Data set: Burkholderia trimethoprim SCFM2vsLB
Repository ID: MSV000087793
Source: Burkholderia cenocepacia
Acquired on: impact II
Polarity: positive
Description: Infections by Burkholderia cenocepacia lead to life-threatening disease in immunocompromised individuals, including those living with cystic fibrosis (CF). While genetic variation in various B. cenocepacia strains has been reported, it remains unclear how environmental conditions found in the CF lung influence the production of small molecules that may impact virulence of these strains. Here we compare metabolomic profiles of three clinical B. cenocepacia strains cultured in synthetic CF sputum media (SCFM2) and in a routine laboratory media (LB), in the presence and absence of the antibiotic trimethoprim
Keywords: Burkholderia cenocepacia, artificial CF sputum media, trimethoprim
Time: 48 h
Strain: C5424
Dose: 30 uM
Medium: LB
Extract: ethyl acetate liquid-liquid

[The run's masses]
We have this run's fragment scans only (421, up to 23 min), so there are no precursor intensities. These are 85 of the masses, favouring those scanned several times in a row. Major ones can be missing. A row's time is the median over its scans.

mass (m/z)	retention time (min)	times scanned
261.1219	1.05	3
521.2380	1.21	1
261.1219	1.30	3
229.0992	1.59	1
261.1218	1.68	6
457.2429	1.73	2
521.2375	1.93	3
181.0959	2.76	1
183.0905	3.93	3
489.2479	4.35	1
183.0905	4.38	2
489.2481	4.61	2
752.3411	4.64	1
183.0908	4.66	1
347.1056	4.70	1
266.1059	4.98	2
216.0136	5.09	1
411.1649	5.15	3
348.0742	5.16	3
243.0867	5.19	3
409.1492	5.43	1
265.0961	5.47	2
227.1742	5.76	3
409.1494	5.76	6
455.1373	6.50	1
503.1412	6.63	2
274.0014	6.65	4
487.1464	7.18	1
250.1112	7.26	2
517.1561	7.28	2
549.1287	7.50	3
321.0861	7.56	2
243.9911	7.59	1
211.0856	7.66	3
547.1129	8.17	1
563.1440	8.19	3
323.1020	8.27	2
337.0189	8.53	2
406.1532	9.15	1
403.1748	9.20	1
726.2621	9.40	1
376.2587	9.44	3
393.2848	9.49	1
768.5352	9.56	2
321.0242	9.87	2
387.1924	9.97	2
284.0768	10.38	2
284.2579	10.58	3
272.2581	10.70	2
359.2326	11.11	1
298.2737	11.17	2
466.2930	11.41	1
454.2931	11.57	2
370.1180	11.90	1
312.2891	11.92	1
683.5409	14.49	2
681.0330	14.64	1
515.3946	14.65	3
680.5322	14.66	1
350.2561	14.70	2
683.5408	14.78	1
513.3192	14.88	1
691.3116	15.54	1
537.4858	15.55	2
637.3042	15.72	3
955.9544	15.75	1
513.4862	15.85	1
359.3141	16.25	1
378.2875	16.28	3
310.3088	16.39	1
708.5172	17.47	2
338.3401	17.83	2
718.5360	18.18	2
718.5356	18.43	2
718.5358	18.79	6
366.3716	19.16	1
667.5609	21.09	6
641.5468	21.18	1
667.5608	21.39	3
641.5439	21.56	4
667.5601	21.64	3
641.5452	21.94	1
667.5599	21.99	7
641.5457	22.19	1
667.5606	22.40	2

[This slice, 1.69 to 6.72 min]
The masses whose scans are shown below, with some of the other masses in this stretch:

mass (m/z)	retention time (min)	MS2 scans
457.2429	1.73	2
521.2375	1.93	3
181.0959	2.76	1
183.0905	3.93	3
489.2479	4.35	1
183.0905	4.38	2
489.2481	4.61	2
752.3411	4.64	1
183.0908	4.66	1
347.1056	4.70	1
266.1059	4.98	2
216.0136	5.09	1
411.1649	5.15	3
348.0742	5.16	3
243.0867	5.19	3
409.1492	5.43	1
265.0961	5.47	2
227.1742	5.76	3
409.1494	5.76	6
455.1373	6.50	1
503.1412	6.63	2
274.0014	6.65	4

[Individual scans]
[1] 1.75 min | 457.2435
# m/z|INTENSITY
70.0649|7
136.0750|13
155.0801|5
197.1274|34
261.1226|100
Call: Tentatively Mabetailiamide, CC(C)C1NC(=O)C2CCCN2C(=O)C(Cc2ccc(O)cc2)NC(=O)C2CCCN2C1=O or a related isomer (C24H32N4O5, [M+H]+).
Peak assignments:
- m/z 70.0649 C4H8N+
- m/z 136.0750 C8H10NO+
- m/z 155.0801 C7H11N2O2+
- m/z 197.1274 C10H17N2O2+
- m/z 261.1226 C14H17N2O3+

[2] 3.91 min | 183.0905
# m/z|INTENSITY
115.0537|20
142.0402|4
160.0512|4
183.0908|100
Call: Tentative composition C12H11N2+.
Candidates for C12H10N2 [M+H]+, with the chance of each:
- Harman, Cc1nccc2c1[nH]c1ccccc12, p=0.36
- something else, p=0.64
Peak assignments:
- m/z 115.0537 C9H7+
- m/z 183.0908 precursor

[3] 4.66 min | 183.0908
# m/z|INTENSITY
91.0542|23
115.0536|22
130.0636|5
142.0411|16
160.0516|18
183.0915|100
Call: [M+H]+ of C12H10N2; best candidate, uncertain: Harman, Cc1nccc2c1[nH]c1ccccc12.
Candidates for C12H10N2 [M+H]+, with the chance of each:
- Harman, Cc1nccc2c1[nH]c1ccccc12, p=0.58
- something else, p=0.42
Peak assignments:
- m/z 91.0542 C7H7+
- m/z 115.0536 C9H7+
- m/z 130.0636 C9H8N+
- m/z 183.0915 precursor

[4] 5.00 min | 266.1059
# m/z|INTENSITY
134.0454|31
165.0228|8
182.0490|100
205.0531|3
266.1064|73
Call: Likely CSc1nc(NCC=C(C)CO)c2[nH]cnc2n1 (C11H15N5OS, [M+H]+). Likely class: Imidazopyrimidines.
Candidates for C11H15N5OS [M+H]+, with the chance of each:
- CSc1nc(NCC=C(C)CO)c2[nH]cnc2n1, p=0.73
- something else, p=0.27
Peak assignments:
- m/z 134.0454 C5H4N5+
- m/z 165.0228 C6H5N4S+
- m/z 182.0490 C6H8N5S+
- m/z 266.1064 precursor

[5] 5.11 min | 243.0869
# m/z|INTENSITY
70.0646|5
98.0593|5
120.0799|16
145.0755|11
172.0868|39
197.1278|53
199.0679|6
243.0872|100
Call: Likely lumichrome, Cc1cc2nc3[nH]c(=O)[nH]c(=O)c3nc2cc1C (C12H10N4O2, [M+H]+).

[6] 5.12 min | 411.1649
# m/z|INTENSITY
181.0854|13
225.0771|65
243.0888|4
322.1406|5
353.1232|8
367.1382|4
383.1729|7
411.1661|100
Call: Tentative formulas, best first: C21H23N4O5+, score 0.18. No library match.

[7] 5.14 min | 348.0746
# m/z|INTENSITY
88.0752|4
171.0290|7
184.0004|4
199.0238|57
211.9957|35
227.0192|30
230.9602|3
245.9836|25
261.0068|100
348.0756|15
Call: Tentative composition C14H22NO3S3+.
Peak assignments:
- m/z 88.0752 C4H10NO+
- m/z 171.0290 C8H11S2+
- m/z 199.0238 C9H11OS2+
- m/z 261.0068 C10H13O2S3+
- m/z 348.0756 precursor

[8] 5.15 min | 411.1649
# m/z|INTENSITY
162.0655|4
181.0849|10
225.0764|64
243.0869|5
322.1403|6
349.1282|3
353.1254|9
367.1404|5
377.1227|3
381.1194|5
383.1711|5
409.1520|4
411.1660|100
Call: Tentative formulas, best first: C21H23N4O5+, score 0.17. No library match.

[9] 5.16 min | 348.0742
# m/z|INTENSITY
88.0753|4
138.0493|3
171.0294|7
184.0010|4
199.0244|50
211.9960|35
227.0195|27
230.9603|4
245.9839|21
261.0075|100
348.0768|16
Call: Tentative composition C14H22NO3S3+.
Peak assignments:
- m/z 171.0294 C8H11S2+
- m/z 199.0244 C9H11OS2+
- m/z 230.9603 C8H7O2S3+
- m/z 261.0075 C10H13O2S3+
- m/z 348.0768 precursor

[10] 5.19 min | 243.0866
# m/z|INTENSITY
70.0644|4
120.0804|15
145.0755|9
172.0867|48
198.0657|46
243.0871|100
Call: [M+H]+ of C12H10N4O2; best candidate, uncertain: lumichrome, Cc1cc2nc3[nH]c(=O)[nH]c(=O)c3nc2cc1C.
Candidates for C12H10N4O2 [M+H]+, with the chance of each:
- lumichrome, Cc1cc2nc3[nH]c(=O)[nH]c(=O)c3nc2cc1C, p=0.58
- 8,9-dimethyl-1H-pyrimido[5,4-c]cinnoline-2,4-dione, Cc1cc2nnc3c(=O)[nH]c(=O)[nH]c3c2cc1C, p=0.05
- 6,9-dimethyl-1H-benzo[g]pteridine-2,4-dione, Cc1ccc(C)c2nc3c(=O)[nH]c(=O)[nH]c3nc12, p=0.03
- Cc1cc2nc3[nH]c(=O)c(=O)[nH]c3nc2cc1C, p=0.03
- something else, p=0.31
Peak assignments:
- m/z 145.0755 C9H9N2+
- m/z 172.0867 C10H10N3+
- m/z 198.0657 C11H8N3O+
- m/z 243.0871 precursor

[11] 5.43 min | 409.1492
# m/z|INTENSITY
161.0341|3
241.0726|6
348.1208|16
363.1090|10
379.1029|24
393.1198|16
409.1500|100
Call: C21H21N4O5+; most likely C21H20N4O5 as [M+H]+. No structure assigned. This scan alone may not settle the call.
Peak assignments:
- m/z 161.0341 C8H5N2O2+
- m/z 363.1090 C19H15N4O4+
- m/z 379.1029 C19H15N4O5+
- m/z 393.1198 C20H17N4O5+
- m/z 409.1500 precursor

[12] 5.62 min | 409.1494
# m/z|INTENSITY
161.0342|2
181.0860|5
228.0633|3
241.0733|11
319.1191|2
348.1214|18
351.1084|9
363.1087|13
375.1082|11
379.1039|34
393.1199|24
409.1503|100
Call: C21H21N4O5+; most likely C21H20N4O5 as [M+H]+. No structure assigned.
Peak assignments:
- m/z 161.0342 C8H5N2O2+
- m/z 181.0860 C10H13O3+
- m/z 228.0633 C13H10NO3+
- m/z 319.1191 C18H15N4O2+
- m/z 351.1084 C18H15N4O4+
- m/z 363.1087 C19H15N4O4+
- m/z 375.1082 C20H15N4O4+
- m/z 379.1039 C19H15N4O5+
- m/z 393.1199 C20H17N4O5+
- m/z 409.1503 precursor

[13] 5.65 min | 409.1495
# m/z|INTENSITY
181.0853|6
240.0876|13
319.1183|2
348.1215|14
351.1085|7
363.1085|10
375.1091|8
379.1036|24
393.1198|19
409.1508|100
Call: C21H21N4O5+; most likely C21H20N4O5 as [M+H]+. No structure assigned.
Peak assignments:
- m/z 181.0853 C10H13O3+
- m/z 319.1183 C18H15N4O2+
- m/z 351.1085 C18H15N4O4+
- m/z 363.1085 C19H15N4O4+
- m/z 375.1091 C20H15N4O4+
- m/z 379.1036 C19H15N4O5+
- m/z 393.1198 C20H17N4O5+
- m/z 409.1508 precursor

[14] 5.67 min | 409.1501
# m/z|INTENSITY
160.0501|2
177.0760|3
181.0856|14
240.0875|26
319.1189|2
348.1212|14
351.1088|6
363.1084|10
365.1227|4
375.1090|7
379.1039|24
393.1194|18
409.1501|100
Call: C21H21N4O5+; most likely C21H20N4O5 as [M+H]+. No structure assigned.
Peak assignments:
- m/z 160.0501 C8H6N3O+
- m/z 181.0856 C10H13O3+
- m/z 319.1189 C18H15N4O2+
- m/z 351.1088 C18H15N4O4+
- m/z 363.1084 C19H15N4O4+
- m/z 365.1227 C19H17N4O4+
- m/z 375.1090 C20H15N4O4+
- m/z 379.1039 C19H15N4O5+
- m/z 393.1194 C20H17N4O5+
- m/z 409.1501 precursor

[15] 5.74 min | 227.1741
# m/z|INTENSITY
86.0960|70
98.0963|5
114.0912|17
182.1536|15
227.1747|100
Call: C12H23N2O2+; most likely C12H22N2O2 as [M+H]+. No structure assigned.
Peak assignments:
- m/z 86.0960 C5H12N+
- m/z 98.0963 C6H12N+
- m/z 114.0912 C6H12NO+
- m/z 182.1536 C11H20NO+
- m/z 227.1747 precursor

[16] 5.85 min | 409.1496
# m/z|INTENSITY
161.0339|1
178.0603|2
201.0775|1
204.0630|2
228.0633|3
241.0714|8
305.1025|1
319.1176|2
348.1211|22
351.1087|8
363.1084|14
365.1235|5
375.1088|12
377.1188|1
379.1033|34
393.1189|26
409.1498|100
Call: C21H21N4O5+; most likely C21H20N4O5 as [M+H]+. No structure assigned. This scan alone may not settle the call.
Peak assignments:
- m/z 161.0339 C8H5N2O2+
- m/z 178.0603 C8H8N3O2+
- m/z 228.0633 C13H10NO3+
- m/z 241.0714 C12H9N4O2+
- m/z 319.1176 C18H15N4O2+
- m/z 351.1087 C18H15N4O4+
- m/z 363.1084 C19H15N4O4+
- m/z 365.1235 C19H17N4O4+
- m/z 375.1088 C20H15N4O4+
- m/z 379.1033 C19H15N4O5+
- m/z 393.1189 C20H17N4O5+
- m/z 409.1498 precursor

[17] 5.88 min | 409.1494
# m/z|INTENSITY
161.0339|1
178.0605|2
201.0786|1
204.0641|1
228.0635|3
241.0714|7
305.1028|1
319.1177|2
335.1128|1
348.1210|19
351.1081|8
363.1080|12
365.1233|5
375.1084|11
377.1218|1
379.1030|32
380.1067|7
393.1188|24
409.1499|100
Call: Precursor loses C2H6O to 363.1080. Tentative formulas, best first: C20H25O9+, score 0.69; C21H21N4O5+, score 0.09. Top candidate: [M+H]+ of C20H24O9. Assuming C20H25O9+: fragments: 393.1188 C19H21O9+, 379.1030 C18H19O9+, 375.1084 C19H19O8+, 365.1233 C18H21O8+, 363.1080 C18H19O8+, 351.1081 C17H19O8+, 319.1177 C17H19O6+, 241.0714 C11H13O6+. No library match.

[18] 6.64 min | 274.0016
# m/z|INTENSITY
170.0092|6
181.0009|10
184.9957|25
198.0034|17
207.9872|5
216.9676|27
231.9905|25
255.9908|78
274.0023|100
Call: Likely 7-hydroxy-5,8-bis(methylsulanyl)-4H-1,4-benzothiazin-3-one, CSc1cc(O)c(SC)c2c1NC(=O)CS2 (C10H11NO2S3, [M+H]+). Likely class: Benzothiazines.
Candidates for C10H11NO2S3 [M+H]+, with the chance of each:
- 7-hydroxy-5,8-bis(methylsulanyl)-4H-1,4-benzothiazin-3-one, CSc1cc(O)c(SC)c2c1NC(=O)CS2, p=0.85
- something else, p=0.15
Peak assignments:
- m/z 170.0092 C7H8NS2+
- m/z 198.0034 C8H8NOS2+
- m/z 207.9872 C9H6NOS2+
- m/z 231.9905 C8H10NOS3+
- m/z 255.9908 C10H10NOS3+
- m/z 274.0023 precursor

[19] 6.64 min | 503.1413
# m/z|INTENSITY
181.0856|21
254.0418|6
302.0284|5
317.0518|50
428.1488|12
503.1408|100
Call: Tentative composition C23H27N4O5S2+. This scan alone may not settle the call.
Peak assignments:
- m/z 181.0856 C10H13O3+
- m/z 302.0284 C15H12NO2S2+
- m/z 503.1408 precursor

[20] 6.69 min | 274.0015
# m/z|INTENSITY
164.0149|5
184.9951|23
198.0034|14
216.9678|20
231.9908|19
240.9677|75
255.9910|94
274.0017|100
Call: Likely 7-hydroxy-5,8-bis(methylsulanyl)-4H-1,4-benzothiazin-3-one, CSc1cc(O)c(SC)c2c1NC(=O)CS2 (C10H11NO2S3, [M+H]+). Likely class: Benzothiazines.
Candidates for C10H11NO2S3 [M+H]+, with the chance of each:
- 7-hydroxy-5,8-bis(methylsulanyl)-4H-1,4-benzothiazin-3-one, CSc1cc(O)c(SC)c2c1NC(=O)CS2, p=0.87
- something else, p=0.13
Peak assignments:
- m/z 164.0149 C8H6NOS+
- m/z 198.0034 C8H8NOS2+
- m/z 231.9908 C8H10NOS3+
- m/z 255.9910 C10H10NOS3+
- m/z 274.0017 precursor

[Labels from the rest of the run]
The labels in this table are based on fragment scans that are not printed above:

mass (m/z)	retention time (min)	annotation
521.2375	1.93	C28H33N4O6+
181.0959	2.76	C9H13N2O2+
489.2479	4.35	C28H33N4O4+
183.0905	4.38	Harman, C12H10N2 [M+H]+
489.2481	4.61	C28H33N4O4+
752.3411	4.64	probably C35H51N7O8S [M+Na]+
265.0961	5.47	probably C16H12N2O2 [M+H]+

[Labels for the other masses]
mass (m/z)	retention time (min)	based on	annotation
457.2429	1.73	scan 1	tentatively Mabetailiamide or an isomer, C24H32N4O5 [M+H]+
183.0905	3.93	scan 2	tentatively C12H11N2+
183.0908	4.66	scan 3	tentatively Harman, C12H10N2 [M+H]+
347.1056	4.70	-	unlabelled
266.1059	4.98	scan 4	likely CSc1nc(NCC=C(C)CO)c2[nH]cnc2n1, C11H15N5OS [M+H]+
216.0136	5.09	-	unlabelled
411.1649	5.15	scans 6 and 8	unlabelled
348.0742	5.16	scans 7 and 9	tentatively C14H22NO3S3+
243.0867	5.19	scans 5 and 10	likely lumichrome, C12H10N4O2 [M+H]+
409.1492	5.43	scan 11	probably C21H20N4O5 [M+H]+
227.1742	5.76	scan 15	probably C12H22N2O2 [M+H]+
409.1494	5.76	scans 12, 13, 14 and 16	probably C21H20N4O5 [M+H]+
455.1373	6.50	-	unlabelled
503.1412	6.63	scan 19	tentatively C23H27N4O5S2+
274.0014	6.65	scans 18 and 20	likely 7-hydroxy-5,8-bis(methylsulanyl)-4H-1,4-benzothiazin-3-one, C10H11NO2S3 [M+H]+